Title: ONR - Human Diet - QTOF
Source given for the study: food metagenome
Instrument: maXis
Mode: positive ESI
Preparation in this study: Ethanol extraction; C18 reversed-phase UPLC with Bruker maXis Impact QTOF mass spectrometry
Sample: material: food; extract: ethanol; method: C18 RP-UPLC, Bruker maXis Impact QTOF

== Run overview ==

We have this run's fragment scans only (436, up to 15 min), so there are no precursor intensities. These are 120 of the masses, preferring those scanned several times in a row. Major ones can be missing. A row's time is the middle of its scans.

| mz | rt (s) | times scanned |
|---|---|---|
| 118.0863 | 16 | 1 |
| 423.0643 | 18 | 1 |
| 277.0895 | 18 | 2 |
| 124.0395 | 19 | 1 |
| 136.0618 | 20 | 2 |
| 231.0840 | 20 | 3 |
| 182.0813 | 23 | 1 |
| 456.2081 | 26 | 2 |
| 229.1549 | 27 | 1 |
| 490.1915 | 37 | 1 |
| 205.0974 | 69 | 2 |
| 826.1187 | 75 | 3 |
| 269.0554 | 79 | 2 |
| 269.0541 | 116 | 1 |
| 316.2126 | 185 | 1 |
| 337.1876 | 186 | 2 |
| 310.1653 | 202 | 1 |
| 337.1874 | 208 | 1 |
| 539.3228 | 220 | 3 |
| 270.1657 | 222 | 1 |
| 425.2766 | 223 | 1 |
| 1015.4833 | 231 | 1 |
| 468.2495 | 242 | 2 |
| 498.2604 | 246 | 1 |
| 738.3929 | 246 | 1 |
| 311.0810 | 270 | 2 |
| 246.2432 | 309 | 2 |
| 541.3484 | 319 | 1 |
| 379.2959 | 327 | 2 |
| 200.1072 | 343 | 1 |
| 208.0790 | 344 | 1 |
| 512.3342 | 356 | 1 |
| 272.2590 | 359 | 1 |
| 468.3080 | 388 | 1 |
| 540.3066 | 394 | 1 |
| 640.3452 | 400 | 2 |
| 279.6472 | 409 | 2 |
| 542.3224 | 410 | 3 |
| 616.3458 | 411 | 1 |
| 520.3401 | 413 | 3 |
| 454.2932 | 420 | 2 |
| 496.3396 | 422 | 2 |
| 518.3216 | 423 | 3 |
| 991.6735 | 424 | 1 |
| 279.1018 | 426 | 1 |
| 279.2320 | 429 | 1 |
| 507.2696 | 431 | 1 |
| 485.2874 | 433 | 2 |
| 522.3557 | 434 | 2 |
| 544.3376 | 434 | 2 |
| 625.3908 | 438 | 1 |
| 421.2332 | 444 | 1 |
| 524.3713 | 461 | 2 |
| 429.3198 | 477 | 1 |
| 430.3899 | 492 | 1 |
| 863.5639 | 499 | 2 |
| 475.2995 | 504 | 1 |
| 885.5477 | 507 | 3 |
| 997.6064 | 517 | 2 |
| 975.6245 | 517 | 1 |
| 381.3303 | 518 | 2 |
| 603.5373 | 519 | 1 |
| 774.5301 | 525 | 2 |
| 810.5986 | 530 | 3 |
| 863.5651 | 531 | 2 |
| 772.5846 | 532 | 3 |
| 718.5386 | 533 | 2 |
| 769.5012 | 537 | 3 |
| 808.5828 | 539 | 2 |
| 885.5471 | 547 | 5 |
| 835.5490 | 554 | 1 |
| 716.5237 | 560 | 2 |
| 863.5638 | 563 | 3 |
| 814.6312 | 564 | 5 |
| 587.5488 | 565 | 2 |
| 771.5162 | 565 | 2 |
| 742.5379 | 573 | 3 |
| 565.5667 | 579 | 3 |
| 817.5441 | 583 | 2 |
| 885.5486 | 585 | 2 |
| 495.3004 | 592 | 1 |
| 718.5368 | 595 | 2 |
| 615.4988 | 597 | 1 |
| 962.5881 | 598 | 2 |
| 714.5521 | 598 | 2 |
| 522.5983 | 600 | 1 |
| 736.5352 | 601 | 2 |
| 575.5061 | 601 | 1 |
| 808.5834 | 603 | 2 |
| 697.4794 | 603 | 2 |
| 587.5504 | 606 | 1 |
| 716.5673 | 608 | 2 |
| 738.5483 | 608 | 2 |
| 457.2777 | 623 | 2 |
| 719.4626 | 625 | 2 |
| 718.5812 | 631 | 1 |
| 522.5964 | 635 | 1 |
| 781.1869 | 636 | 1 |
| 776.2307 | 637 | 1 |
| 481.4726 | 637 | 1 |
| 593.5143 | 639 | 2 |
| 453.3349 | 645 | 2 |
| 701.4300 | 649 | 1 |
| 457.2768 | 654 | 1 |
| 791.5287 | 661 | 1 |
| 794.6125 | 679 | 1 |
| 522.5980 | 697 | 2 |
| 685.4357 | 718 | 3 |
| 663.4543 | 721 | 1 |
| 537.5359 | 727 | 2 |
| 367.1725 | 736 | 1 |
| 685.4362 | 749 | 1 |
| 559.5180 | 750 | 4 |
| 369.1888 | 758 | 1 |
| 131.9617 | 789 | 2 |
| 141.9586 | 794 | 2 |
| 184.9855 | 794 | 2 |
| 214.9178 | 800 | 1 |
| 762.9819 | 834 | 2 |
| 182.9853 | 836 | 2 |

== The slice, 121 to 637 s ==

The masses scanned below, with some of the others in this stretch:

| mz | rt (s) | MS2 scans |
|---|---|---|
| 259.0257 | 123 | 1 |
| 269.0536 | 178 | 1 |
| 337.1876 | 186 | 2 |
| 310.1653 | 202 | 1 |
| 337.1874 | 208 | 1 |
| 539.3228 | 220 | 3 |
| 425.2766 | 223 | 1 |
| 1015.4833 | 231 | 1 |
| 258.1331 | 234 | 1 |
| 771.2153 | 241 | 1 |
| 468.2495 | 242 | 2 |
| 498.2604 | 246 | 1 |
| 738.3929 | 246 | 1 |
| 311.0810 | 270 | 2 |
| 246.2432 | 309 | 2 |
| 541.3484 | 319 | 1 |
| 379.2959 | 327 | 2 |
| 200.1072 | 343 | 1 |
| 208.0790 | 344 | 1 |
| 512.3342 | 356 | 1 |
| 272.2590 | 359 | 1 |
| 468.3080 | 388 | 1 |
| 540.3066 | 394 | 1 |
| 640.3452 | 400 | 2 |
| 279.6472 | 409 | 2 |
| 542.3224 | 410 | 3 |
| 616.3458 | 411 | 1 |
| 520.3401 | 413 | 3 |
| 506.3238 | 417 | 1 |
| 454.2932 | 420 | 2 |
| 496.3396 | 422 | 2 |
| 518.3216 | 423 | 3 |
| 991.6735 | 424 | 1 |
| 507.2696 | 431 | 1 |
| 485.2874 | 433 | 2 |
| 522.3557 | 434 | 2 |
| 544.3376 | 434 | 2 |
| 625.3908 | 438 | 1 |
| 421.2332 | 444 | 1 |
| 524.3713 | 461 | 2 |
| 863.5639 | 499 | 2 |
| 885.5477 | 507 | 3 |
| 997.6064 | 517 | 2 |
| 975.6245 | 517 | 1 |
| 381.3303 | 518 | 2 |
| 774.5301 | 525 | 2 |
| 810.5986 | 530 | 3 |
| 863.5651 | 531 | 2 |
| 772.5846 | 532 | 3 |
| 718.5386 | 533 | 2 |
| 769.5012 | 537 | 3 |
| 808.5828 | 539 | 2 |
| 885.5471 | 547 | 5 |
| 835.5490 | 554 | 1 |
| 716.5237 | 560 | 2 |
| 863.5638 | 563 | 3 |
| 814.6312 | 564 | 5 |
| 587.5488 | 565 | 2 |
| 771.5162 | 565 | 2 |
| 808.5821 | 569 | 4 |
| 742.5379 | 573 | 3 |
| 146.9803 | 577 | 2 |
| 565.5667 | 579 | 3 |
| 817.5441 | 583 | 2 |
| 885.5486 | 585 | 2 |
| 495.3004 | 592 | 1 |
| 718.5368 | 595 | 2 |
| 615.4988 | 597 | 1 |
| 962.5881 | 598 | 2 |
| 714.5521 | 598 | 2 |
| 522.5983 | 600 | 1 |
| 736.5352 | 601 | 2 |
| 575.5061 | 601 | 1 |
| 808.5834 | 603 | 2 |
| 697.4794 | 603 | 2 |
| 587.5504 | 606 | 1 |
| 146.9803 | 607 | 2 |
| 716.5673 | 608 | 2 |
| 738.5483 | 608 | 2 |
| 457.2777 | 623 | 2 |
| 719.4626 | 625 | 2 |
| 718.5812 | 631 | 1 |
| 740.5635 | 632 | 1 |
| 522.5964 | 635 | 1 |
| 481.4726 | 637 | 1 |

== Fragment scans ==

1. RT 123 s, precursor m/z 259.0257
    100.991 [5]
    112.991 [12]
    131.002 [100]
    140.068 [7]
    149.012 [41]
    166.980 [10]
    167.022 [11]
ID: Reads as metal adduct ion.

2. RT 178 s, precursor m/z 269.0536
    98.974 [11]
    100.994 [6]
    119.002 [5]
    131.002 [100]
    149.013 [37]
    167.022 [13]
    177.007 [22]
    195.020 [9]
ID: Reads as metal adduct ion.

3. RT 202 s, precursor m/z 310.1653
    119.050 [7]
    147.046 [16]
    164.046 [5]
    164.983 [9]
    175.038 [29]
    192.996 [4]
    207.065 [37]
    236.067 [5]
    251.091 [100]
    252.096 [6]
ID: Losses from the precursor: C3H9N to 251.091. Best ion formula, uncertain: C16H24NO5+. This spectrum alone may not be enough to confirm it.

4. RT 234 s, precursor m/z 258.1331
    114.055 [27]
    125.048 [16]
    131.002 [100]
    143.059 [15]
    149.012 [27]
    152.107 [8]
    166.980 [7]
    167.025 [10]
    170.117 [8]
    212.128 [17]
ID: Losses from the precursor: CH2O2 to 212.128. Low-mass fragments fit 170.117 C9H16NO2+, 152.107 C9H14NO+, 114.055 C5H8NO2+. No formula scored well. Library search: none.

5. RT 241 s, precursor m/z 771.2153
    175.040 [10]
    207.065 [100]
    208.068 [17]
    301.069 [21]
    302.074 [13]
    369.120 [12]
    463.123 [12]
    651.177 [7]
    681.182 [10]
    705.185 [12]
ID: Ion formula C37H39O18+; adduct and structure open.

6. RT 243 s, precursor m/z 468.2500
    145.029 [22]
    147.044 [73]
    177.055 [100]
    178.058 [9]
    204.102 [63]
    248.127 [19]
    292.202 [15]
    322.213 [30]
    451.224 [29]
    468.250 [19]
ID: Ion formula C26H34N3O5+; adduct and structure open.

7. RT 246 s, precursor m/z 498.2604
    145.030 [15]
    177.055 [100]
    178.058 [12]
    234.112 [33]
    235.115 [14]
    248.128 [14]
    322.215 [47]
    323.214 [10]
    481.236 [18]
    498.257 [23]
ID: Ion formula C27H36N3O6+; adduct and structure open.

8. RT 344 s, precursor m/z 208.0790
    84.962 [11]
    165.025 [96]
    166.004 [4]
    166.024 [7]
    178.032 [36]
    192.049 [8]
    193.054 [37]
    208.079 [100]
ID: Best ion formula, uncertain: C11H14NOS+. This spectrum alone may not be enough to confirm it.

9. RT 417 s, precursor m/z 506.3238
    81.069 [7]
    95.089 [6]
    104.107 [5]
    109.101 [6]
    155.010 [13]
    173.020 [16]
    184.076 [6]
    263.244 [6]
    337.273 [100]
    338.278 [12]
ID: Ion formula C25H49NO7P+; adduct and structure open. Class: Glycerophospholipids. This scan alone may not settle the call.

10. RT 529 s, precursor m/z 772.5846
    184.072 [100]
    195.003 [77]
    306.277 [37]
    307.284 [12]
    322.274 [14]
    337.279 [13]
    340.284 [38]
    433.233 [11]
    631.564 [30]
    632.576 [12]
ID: Best ion formula, uncertain: C43H83NO8P+.

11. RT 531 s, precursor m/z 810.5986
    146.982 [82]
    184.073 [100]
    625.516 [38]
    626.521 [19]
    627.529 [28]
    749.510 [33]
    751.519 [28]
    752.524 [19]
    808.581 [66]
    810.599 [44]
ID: Assigned ions: 752.524 C42H75NO8P+, 625.516 C34H74O7P+, 184.073 C5H15NO4P+. C46H85NO8P+; most likely C46H84NO8P as [M+H]+. No structure assigned. Class: Glycerophospholipids.

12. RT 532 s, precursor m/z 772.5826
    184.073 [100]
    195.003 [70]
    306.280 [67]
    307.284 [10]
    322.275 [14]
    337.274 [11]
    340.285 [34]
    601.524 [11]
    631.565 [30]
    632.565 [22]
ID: Best ion formula, uncertain: C43H83NO8P+. This scan alone may not settle the call.

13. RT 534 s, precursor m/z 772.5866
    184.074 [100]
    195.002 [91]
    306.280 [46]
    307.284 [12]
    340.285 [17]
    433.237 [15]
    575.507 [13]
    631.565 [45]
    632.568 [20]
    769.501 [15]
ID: Assigned ions: 631.565 C41H75O4+, 340.285 C20H38NO3+, 306.280 C20H36NO+, 184.074 C5H15NO4P+. Best ion formula, uncertain: C43H83NO8P+. Class: Glycerophospholipids.

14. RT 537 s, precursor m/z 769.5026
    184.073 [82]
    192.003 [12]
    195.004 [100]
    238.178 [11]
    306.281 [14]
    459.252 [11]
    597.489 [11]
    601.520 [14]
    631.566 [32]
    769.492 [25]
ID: No formula scored well. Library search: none.

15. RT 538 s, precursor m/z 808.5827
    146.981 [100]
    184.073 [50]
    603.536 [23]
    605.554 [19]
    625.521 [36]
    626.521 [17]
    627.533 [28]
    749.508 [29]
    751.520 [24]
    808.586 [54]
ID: Losses from the precursor: C3H9N to 749.508. Probably PC 36:2, C44H84NO8P, as [M+Na]+. This ion alone may not settle the call.

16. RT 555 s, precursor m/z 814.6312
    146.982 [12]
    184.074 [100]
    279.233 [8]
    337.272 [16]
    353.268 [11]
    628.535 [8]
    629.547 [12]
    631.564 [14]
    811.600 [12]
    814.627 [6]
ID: C46H89NO8P+; most likely C46H88NO8P as [M+H]+. No structure assigned. Class: Glycerophospholipids. This scan alone may not settle the call.

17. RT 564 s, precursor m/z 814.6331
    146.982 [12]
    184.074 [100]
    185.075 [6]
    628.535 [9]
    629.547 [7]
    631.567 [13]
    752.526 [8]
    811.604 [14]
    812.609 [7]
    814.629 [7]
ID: Ion formula C46H89NO8P+; adduct and structure open. This scan alone may not settle the call.

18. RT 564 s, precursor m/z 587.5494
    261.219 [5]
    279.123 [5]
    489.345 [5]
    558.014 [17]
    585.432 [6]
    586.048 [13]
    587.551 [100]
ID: Ion formula C36H72N2NaO2+; adduct and structure open. This ion alone may not settle the call.

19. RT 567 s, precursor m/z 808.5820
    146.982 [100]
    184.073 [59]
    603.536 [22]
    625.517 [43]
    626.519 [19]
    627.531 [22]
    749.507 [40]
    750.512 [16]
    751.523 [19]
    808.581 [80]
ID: Best ion formula, uncertain: C44H84NNaO8P+. This scan alone may not settle the call.

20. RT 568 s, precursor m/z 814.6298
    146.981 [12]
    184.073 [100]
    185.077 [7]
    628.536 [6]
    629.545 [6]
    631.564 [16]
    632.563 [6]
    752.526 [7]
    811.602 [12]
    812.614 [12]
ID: C46H89NO8P+; most likely C46H88NO8P as [M+H]+. No structure assigned. This scan alone may not settle the call.

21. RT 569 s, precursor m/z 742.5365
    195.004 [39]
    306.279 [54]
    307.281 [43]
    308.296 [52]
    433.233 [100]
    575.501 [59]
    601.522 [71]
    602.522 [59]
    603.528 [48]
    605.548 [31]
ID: Best ion formula, uncertain: C39H78NNaO8P+.

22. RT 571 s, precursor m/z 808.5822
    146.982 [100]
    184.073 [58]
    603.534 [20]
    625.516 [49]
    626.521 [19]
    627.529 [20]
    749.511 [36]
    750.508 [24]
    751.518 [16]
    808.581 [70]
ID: Best ion formula, uncertain: C44H84NNaO8P+. This scan alone may not settle the call.

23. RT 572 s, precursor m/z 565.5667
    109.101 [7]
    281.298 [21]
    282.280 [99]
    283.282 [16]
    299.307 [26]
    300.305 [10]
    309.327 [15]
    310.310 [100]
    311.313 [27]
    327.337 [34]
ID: Fragment formulas: 310.310 C20H40NO+, 282.280 C18H36NO+. [M+H]+ of C36H72N2O2; a weak lead is N-[2-(hexadecanoylamino)ethyl]octadecanamide, CCCCCCCCCCCCCCCCCC(=O)NCCNC(=O)CCCCCCCCCCCCCCC or something close to it.
Ranked candidates for C36H72N2O2 [M+H]+:
N-[2-(hexadecanoylamino)ethyl]octadecanamide, CCCCCCCCCCCCCCCCCC(=O)NCCNC(=O)CCCCCCCCCCCCCCC, p=49%
none of these, p=51%

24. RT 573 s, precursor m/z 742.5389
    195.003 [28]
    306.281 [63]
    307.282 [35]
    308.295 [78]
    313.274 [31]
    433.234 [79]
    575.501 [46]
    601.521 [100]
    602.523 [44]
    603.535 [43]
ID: Losses from the precursor: C2H8NO4P to 601.521. Fragments: 603.535 C39H71O4+, 601.521 C39H69O4+, 313.274 C19H37O3+, 308.295 C20H38NO+. Ion formula C41H77NO8P+; adduct and structure open.

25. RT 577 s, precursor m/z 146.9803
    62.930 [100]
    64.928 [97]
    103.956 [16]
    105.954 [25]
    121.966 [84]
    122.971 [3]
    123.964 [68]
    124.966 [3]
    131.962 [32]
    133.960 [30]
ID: Reads as inorganic or metal-containing ion.

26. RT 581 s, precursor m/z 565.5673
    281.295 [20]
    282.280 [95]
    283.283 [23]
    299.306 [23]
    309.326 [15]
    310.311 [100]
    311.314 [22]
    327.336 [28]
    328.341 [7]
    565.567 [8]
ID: [M+H]+ of C36H72N2O2; a weak lead is N-[2-(hexadecanoylamino)ethyl]octadecanamide, CCCCCCCCCCCCCCCCCC(=O)NCCNC(=O)CCCCCCCCCCCCCCC or something close to it. Class: Fatty Acyls.
Ranked candidates for C36H72N2O2 [M+H]+:
N-[2-(hexadecanoylamino)ethyl]octadecanamide, CCCCCCCCCCCCCCCCCC(=O)NCCNC(=O)CCCCCCCCCCCCCCC, p=49%
none of these, p=51%

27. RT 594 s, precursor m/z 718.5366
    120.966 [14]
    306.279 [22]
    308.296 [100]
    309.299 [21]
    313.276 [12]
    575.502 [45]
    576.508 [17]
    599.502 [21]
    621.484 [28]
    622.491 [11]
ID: Best ion formula, uncertain: C39H77NO8P+. This scan alone may not settle the call.

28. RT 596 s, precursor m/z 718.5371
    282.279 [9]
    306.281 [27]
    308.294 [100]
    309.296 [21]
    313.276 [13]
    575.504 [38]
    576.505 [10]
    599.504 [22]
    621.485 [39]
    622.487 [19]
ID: Probably PE 34:1, C39H76NO8P, as [M+H]+. This scan alone may not settle the call.

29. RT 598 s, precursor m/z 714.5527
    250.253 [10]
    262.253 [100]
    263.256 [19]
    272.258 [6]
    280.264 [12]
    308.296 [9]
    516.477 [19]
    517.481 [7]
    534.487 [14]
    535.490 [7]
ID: Losses from the precursor: C6H12O6 to 534.487. A weak lead: HexCer 34:2;O3, C40H75NO9, [M+H]+.

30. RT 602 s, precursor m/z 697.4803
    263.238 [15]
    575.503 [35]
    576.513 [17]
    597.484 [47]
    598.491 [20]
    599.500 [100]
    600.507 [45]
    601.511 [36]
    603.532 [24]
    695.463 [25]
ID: Ion formula C39H70O8P+; adduct and structure open. This scan alone may not settle the call.

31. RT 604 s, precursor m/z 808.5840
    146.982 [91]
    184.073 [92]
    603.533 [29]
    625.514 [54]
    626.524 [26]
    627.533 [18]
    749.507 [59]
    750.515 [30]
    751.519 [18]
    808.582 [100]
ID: Best ion formula, uncertain: C46H83NO8P+. This ion alone may not settle the call.

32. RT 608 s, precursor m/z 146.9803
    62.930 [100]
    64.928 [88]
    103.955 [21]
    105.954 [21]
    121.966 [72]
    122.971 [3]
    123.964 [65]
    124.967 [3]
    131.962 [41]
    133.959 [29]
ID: Reads as inorganic or metal-containing ion.

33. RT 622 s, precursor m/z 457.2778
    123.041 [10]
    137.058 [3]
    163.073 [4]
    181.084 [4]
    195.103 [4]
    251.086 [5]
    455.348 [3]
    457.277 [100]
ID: Fragments: 181.084 C8H14NaO3+, 163.073 C8H12NaO2+, 137.058 C6H10NaO2+, 123.041 C5H8NaO2+. Best ion formula, uncertain: C22H42NaO8+.

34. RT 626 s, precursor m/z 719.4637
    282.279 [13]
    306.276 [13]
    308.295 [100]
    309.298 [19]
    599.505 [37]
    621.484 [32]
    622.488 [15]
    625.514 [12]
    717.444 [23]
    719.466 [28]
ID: Best ion formula, uncertain: C39H69NaO8P+. Much of the strong signal is not assigned to this ion.

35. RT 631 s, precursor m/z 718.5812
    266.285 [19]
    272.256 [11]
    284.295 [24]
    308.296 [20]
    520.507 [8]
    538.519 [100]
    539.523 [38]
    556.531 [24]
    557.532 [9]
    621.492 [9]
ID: Losses from the precursor: C6H12O6 to 538.519. Fragment formulas: 556.531 C34H70NO4+, 538.519 C34H68NO3+, 308.296 C20H38NO+, 284.295 C18H38NO+. A weak lead: HexCer 34:0;O3, C40H79NO9, [M+H]+.

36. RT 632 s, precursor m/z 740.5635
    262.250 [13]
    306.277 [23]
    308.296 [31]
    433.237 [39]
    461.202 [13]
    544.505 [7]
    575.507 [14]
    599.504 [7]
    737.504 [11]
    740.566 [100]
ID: Elutes with scan 35, and the two masses fit one molecule, C40H79NO9, as [M+H]+ there and [M+Na]+ here. That would make the ion C40H79NNaO9+.

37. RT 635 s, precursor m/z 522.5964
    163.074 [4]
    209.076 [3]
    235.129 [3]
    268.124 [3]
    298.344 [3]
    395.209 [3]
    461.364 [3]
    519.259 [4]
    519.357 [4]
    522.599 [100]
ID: Best ion formula, uncertain: C36H76N+. This scan alone may not settle the call.

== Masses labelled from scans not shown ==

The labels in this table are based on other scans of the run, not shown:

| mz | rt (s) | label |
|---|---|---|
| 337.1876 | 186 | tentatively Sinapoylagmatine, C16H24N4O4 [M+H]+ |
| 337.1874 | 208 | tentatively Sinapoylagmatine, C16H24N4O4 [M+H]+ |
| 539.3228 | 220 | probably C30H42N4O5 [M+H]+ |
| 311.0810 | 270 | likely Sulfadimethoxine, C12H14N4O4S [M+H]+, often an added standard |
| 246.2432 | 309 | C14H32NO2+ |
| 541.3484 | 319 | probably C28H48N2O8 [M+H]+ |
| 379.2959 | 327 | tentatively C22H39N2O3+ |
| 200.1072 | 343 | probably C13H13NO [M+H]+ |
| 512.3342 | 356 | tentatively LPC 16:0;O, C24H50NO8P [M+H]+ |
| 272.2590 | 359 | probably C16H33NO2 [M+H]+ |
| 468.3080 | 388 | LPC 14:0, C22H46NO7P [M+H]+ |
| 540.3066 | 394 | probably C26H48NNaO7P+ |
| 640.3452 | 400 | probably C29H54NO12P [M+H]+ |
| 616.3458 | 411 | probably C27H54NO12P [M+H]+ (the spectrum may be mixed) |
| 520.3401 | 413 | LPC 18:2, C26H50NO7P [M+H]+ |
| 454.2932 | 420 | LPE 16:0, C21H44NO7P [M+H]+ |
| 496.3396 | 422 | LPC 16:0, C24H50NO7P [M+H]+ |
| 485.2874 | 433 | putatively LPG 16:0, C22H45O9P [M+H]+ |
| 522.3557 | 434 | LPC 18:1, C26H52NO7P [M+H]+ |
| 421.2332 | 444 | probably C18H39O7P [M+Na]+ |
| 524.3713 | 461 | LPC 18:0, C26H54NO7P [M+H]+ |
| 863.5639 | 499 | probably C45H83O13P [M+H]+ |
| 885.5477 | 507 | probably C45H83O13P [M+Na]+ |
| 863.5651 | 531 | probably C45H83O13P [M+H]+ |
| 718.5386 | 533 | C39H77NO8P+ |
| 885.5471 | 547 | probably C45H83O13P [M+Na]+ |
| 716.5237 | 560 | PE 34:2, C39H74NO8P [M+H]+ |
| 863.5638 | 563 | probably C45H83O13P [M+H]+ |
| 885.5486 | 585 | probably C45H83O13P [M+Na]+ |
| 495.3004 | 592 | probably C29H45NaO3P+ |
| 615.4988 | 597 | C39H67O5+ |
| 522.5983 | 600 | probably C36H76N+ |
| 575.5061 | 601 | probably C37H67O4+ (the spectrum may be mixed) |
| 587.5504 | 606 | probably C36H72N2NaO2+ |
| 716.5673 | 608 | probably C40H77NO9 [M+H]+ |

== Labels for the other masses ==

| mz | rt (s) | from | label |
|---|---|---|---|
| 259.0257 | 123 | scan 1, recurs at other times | probably a metal adduct ion (perhaps background, or a peak's tail) |
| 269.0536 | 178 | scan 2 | probably a metal adduct ion |
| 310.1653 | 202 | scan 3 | tentatively C16H24NO5+ |
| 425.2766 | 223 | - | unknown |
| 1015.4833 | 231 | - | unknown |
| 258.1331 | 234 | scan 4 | unknown |
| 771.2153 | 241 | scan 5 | C37H39O18+ |
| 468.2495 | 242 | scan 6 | C26H34N3O5+ |
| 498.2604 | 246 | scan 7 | C27H36N3O6+ |
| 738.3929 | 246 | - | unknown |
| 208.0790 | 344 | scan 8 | tentatively C11H14NOS+ |
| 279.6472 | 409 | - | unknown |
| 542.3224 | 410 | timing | probably [M+Na]+ of the molecule that gives 520.3401 (LPC 18:2) |
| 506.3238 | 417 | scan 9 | probably C25H49NO7P+ |
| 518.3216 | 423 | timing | probably [M+Na]+ of the molecule that gives 496.3396 (LPC 16:0) |
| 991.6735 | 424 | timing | probably [2M+H]+ of the molecule that gives 496.3396 (LPC 16:0) |
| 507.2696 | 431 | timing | probably [M+Na]+ of the molecule that gives 485.2874 (putatively LPG 16:0) |
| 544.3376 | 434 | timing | probably [M+Na]+ of the molecule that gives 522.3557 (LPC 18:1) |
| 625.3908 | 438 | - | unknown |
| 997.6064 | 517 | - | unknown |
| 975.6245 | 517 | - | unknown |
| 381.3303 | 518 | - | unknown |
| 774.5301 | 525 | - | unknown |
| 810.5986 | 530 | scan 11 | probably C46H84NO8P [M+H]+ |
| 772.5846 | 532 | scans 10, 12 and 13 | tentatively C43H83NO8P+ |
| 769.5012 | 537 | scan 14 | unknown |
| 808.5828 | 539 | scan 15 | likely PC 36:2, C44H84NO8P [M+Na]+ |
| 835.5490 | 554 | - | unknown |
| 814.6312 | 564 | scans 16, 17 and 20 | probably C46H88NO8P [M+H]+ |
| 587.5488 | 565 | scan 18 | probably C36H72N2NaO2+ |
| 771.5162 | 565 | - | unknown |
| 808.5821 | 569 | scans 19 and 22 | tentatively C44H84NNaO8P+ |
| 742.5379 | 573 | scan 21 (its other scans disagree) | tentatively C39H78NNaO8P+ |
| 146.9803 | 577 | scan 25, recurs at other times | probably an inorganic or metal-containing ion (perhaps background, or a peak's tail) |
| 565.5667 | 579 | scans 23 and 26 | tentatively N-[2-(hexadecanoylamino)ethyl]octadecanamide or an isomer, C36H72N2O2 [M+H]+, usually a lab contaminant |
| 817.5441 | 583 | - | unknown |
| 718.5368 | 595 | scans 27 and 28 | likely PE 34:1, C39H76NO8P [M+H]+ |
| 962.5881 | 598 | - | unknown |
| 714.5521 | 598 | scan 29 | tentatively HexCer 34:2;O3, C40H75NO9 [M+H]+ |
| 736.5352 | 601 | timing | probably [M+Na]+ of the molecule that gives 714.5521 (tentatively HexCer 34:2;O3) |
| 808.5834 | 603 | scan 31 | tentatively C46H83NO8P+ |
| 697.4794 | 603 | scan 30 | probably C39H70O8P+ |
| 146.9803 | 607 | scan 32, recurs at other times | probably an inorganic or metal-containing ion (perhaps background, or a peak's tail) |
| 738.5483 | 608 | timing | probably [M+Na]+ of the molecule that gives 716.5673 (C40H77NO9) |
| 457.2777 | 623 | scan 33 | tentatively C22H42NaO8+ |
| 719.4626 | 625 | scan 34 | tentatively C39H69NaO8P+ (the spectrum may be mixed) |
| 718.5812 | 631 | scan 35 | tentatively HexCer 34:0;O3, C40H79NO9 [M+H]+ |
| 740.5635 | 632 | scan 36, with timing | probably [M+Na]+ of the molecule that gives 718.5812 (tentatively HexCer 34:0;O3) |
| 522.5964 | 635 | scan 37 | tentatively C36H76N+ |
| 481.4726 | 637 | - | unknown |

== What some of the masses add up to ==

- At 413 s, 2 masses probably come from one molecule, LPC 18:2 (C26H50NO7P): 520.3401 [M+H]+ and 542.3224 [M+Na]+.
- At 422 s, 3 masses probably come from one molecule, LPC 16:0 (C24H50NO7P): 496.3396 [M+H]+, 518.3216 [M+Na]+ and 991.6735 [2M+H]+.
- At 433 s, 2 masses probably come from one molecule, putatively LPG 16:0 (C22H45O9P): 485.2874 [M+H]+ and 507.2696 [M+Na]+.
- At 434 s, 2 masses probably come from one molecule, LPC 18:1 (C26H52NO7P): 522.3557 [M+H]+ and 544.3376 [M+Na]+.
- At 598 s, 2 masses probably come from one molecule, tentatively HexCer 34:2;O3 (C40H75NO9): 714.5521 [M+H]+ and 736.5352 [M+Na]+.
- At 608 s, 2 masses probably come from one molecule, C40H77NO9: 716.5673 [M+H]+ and 738.5483 [M+Na]+.
- At 631 s, 2 masses probably come from one molecule, tentatively HexCer 34:0;O3 (C40H79NO9): 718.5812 [M+H]+ and 740.5635 [M+Na]+.